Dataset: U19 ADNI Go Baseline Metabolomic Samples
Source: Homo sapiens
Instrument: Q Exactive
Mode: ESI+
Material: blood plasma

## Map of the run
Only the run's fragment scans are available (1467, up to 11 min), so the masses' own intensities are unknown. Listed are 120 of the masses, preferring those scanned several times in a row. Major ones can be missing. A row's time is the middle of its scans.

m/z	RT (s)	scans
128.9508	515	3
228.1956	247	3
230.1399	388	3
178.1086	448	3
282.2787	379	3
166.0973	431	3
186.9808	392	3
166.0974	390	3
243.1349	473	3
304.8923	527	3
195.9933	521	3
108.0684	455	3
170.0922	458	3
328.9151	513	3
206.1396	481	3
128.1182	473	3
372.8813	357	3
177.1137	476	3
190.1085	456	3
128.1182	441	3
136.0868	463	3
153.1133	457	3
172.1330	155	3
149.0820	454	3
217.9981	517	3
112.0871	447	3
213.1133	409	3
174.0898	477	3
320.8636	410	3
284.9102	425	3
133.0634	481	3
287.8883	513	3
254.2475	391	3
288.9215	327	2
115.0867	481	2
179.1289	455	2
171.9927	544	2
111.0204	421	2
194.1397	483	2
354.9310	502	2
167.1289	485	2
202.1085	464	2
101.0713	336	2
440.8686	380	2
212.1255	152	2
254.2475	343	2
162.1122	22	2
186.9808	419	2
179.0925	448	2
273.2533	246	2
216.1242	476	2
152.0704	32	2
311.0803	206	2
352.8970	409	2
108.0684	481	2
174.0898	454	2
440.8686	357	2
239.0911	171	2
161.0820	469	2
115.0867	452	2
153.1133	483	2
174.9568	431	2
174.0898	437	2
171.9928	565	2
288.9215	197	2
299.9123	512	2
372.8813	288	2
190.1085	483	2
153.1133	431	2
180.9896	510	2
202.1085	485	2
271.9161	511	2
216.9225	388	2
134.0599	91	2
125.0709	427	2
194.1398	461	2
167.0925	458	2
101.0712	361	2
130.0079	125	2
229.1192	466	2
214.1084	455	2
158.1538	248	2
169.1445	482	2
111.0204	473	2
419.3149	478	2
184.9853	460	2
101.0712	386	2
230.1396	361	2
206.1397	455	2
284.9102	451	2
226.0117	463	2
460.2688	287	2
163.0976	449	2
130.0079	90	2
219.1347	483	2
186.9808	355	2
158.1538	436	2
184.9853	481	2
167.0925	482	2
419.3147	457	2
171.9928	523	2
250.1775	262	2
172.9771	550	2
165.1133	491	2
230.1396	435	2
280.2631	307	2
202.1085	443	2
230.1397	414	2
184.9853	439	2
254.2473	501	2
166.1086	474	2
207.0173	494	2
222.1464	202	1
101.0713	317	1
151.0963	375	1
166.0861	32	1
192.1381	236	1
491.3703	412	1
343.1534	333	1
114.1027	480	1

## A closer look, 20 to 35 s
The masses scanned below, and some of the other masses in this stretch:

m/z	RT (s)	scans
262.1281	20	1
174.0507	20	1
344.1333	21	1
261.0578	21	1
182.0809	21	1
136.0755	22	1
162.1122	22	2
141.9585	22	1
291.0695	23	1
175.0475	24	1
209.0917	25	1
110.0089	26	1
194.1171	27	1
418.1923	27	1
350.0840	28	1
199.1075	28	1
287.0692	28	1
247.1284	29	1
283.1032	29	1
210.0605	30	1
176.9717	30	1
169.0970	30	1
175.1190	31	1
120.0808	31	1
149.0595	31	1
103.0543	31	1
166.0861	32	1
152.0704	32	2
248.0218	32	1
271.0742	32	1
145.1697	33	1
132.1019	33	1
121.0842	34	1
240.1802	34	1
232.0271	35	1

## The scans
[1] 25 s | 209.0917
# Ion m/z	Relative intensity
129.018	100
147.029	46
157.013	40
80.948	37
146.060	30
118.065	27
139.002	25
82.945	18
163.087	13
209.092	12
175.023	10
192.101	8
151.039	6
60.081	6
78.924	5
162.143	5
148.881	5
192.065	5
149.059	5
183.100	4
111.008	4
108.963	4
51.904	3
Ion formula C10H13N2O3+; adduct and structure open. This scan alone may not settle the call. Some main peaks are unassigned, so the spectrum may be mixed.

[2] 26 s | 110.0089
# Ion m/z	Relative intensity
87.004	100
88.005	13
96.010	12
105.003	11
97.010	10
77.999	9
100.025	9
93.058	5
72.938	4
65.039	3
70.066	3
Reads as magnesium adduct ion (MgC3H4NO2+).

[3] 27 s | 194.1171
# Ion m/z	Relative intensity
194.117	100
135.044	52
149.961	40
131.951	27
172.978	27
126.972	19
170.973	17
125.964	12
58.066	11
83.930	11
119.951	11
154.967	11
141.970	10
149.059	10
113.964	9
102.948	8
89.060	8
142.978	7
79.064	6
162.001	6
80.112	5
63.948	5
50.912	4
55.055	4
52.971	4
Ion formula C11H16NO2+; adduct and structure open. This scan alone may not settle the call. Some main peaks are unassigned, so the spectrum may be mixed.

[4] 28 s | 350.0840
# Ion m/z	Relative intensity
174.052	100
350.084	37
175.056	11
[M+Na]+ of C14H17NO8; probably Acetaminophen glucuronide, CC(=O)Nc1ccc(OC2OC(C(=O)O)C(O)C(O)C2O)cc1 or a near isomer.
Peak formulas, by exact mass: 174.052 C8H9NNaO2+ | 350.084 precursor

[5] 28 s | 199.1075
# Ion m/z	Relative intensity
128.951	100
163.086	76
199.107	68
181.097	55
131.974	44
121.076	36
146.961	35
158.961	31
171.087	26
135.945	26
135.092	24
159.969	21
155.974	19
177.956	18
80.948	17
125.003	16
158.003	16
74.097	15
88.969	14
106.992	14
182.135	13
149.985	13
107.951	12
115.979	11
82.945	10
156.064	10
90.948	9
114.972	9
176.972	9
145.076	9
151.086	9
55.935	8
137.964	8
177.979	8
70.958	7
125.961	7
Ion C9H15N2O3+, likely [M+H]+ of C9H14N2O3; structure open. Some main peaks are unassigned, so the spectrum may be mixed.

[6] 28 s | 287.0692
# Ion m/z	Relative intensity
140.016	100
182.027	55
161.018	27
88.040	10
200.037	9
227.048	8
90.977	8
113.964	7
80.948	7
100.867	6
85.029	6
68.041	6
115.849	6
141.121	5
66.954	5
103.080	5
Low-mass fragments fit 88.040 C3H6NO2+, 85.029 C4H5O2+. Tentative formulas, best first: C11H15N2O5S+, score 0.35.

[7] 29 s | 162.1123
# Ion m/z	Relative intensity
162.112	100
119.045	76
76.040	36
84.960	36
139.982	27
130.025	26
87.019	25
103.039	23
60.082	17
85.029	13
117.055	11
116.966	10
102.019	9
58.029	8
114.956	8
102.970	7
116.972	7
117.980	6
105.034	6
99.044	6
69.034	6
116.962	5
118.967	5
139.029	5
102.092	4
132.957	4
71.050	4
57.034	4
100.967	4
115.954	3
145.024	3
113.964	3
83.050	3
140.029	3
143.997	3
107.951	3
Tentative composition C7H16NO3+. Some main peaks are unassigned, so the spectrum may be mixed.

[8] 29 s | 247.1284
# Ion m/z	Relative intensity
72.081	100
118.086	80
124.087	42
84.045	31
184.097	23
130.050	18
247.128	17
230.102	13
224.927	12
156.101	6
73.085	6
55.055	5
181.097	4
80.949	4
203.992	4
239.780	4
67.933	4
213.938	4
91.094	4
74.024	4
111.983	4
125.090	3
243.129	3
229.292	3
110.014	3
[M+H]+ of C10H18N2O5; best candidate, uncertain: gamma-glutamylvaline, CC(C)C(NC(=O)CCC(N)C(=O)O)C(=O)O.
Structure candidates for C10H18N2O5 [M+H]+, most likely first: gamma-glutamylvaline, CC(C)C(NC(=O)CCC(N)C(=O)O)C(=O)O (0.68) | 2-amino-5-[[(1S)-1-carboxybutyl]amino]-5-oxopentanoic acid, CCCC(NC(=O)CCC(N)C(=O)O)C(=O)O (0.04) | not listed (0.28)
Peak formulas, by exact mass: 55.055 C4H7+ | 72.081 C4H10N+ | 84.045 C4H6NO+ | 118.086 C5H12NO2+ | 130.050 C5H8NO3+ | 156.101 C8H14NO2+ (loss of C2H5NO3) | 181.097 C9H13N2O2+ | 184.097 C9H14NO3+ (loss of CH5NO2) | 230.102 C10H16NO5+ (loss of NH3) | 247.128 precursor

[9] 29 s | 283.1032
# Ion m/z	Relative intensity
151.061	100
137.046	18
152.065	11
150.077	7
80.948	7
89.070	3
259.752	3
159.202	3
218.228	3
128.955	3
Ion C11H15N4O5+, likely [M+H]+ of C11H14N4O5; structure open.
Structure candidates for C11H14N4O5 [M+H]+, most likely first: 1-Methylinosine, Cn1cnc2c(ncn2C2OC(CO)C(O)C2O)c1=O (0.06) | 6-O-methylinosine, COc1ncnc2c1ncn2C1OC(CO)C(O)C1O (0.05) | not listed (0.89)
Peak formulas, by exact mass: 137.046 C5H5N4O+ | 151.061 C6H7N4O+

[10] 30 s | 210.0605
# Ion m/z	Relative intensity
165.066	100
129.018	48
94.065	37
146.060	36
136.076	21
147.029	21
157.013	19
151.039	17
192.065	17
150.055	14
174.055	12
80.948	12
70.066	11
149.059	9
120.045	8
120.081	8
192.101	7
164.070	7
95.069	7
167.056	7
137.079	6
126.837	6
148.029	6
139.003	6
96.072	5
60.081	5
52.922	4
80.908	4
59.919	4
Tentative composition C6H12NO7+.

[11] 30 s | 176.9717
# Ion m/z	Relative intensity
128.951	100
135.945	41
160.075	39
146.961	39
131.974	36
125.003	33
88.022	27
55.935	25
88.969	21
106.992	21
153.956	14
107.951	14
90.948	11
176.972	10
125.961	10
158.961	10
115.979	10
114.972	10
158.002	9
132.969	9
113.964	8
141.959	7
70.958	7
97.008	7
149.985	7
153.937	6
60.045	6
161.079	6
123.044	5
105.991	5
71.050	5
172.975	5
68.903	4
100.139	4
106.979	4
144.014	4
Likely inorganic or metal-containing ion.

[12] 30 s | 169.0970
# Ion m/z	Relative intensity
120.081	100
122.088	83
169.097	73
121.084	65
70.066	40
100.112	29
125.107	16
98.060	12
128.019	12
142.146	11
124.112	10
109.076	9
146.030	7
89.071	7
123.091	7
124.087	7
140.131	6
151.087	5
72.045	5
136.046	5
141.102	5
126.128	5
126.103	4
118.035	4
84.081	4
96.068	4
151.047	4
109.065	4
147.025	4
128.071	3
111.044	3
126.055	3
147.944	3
Ion formula C8H13N2O2+; adduct and structure open.

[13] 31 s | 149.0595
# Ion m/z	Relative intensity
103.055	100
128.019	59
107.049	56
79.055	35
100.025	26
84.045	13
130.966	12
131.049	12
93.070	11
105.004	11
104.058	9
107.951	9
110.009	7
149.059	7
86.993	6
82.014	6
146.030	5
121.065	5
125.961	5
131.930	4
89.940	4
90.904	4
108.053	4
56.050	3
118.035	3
Ion C9H9O2+, likely [M+H]+ of C9H8O2; structure open.
Structure candidates, most likely first: O=C(O)CC(O)c1ccccc1 as [M+H-H2O]+ (0.16) | 3-Isochromanone, O=C1Cc2ccccc2CO1 as [M+H]+ (0.03) | not listed (0.81)
Peak formulas, by exact mass: 79.055 C6H7+ (loss of C3H2O2) | 93.070 C7H9+ (loss of C2O2) | 103.055 C8H7+ (loss of CH2O2) | 107.049 C7H7O+ (loss of C2H2O) | 121.065 C8H9O+ (loss of CO) | 131.049 C9H7O+ (loss of H2O) | 149.059 precursor

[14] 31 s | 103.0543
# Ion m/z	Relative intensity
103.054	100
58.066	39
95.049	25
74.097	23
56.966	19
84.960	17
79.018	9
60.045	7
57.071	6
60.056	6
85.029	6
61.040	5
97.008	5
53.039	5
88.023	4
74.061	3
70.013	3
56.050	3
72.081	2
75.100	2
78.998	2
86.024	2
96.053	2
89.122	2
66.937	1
Tentative composition C8H7+. The call may need more than this one scan.

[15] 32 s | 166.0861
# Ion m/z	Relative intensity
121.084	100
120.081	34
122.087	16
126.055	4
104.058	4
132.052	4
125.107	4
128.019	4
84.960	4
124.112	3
Ion formula C9H12NO2+; adduct and structure open. Some main peaks are unassigned, so the spectrum may be mixed.

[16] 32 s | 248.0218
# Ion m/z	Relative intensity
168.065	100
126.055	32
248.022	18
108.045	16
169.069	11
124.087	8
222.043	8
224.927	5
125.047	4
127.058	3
Ion C8H10NO6S+, likely [M+H]+ of C8H9NO6S; structure open. Likely class: Organic sulfuric acids and derivatives.
Peak formulas, by exact mass: 108.045 C6H6NO+ | 126.055 C6H8NO2+ | 168.065 C8H10NO3+ (loss of SO3) | 248.022 precursor

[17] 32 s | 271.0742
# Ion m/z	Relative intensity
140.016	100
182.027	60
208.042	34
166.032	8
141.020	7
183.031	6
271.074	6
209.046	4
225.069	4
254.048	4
[M+H]+ of C11H14N2O4S, probably 3-(Cystein-S-yl)paracetamol, CC(=O)Nc1ccc(O)c(SCC(N)C(=O)O)c1.
Structure candidates for C11H14N2O4S [M+H]+, most likely first: 3-(Cystein-S-yl)paracetamol, CC(=O)Nc1ccc(O)c(SCC(N)C(=O)O)c1 (0.76) | not listed (0.24)
Peak formulas, by exact mass: 140.016 C6H6NOS+ | 166.032 C8H8NOS+ | 182.027 C8H8NO2S+ (*Sc1cc(NC(C)=O)ccc1O) | 208.042 C10H10NO2S+ (loss of CH5NO2) | 271.074 precursor

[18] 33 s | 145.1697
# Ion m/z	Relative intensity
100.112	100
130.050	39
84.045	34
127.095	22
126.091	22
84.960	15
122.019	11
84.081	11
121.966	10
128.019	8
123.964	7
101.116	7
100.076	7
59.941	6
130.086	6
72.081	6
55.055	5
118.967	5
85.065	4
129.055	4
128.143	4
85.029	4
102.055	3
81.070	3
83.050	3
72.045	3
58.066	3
Ion C8H21N2+, likely [M+H]+ of C8H20N2; structure open. Some main peaks are unassigned, so the spectrum may be mixed.

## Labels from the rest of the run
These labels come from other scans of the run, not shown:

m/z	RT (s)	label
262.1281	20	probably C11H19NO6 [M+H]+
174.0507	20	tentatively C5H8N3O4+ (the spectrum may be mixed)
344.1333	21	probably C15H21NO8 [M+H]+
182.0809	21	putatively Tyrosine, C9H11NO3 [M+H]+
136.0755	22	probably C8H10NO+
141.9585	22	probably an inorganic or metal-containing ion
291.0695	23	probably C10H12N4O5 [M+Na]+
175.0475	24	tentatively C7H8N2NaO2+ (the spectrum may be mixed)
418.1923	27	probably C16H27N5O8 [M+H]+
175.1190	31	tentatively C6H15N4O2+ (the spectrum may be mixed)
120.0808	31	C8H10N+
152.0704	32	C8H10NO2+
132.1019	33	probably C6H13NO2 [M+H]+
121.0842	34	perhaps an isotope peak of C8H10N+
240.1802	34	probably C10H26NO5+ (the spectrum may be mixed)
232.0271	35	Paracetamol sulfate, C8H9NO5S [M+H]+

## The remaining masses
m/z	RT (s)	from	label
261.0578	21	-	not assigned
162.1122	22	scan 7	tentatively C7H16NO3+ (the spectrum may be mixed)
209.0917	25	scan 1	probably C10H13N2O3+ (the spectrum may be mixed)
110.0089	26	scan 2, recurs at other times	probably a magnesium adduct ion (perhaps background, or a peak's tail)
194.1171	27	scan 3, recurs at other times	probably C11H16NO2+ (the spectrum may be mixed) (perhaps background, or a peak's tail)
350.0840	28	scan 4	likely Acetaminophen glucuronide or an isomer, C14H17NO8 [M+Na]+
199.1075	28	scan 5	probably C9H14N2O3 [M+H]+ (the spectrum may be mixed)
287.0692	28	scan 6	not assigned
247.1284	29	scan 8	tentatively gamma-glutamylvaline, C10H18N2O5 [M+H]+
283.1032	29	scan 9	probably C11H14N4O5 [M+H]+
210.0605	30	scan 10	tentatively C6H12NO7+
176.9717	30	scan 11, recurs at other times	probably an inorganic or metal-containing ion (perhaps background, or a peak's tail)
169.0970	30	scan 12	probably C8H13N2O2+
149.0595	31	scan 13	probably C9H8O2 [M+H]+
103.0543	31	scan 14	tentatively C8H7+
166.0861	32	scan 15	probably C9H12NO2+ (the spectrum may be mixed)
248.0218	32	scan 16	probably C8H9NO6S [M+H]+
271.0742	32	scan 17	likely 3-(Cystein-S-yl)paracetamol, C11H14N2O4S [M+H]+
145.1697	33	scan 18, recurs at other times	probably C8H20N2 [M+H]+ (the spectrum may be mixed) (perhaps background, or a peak's tail)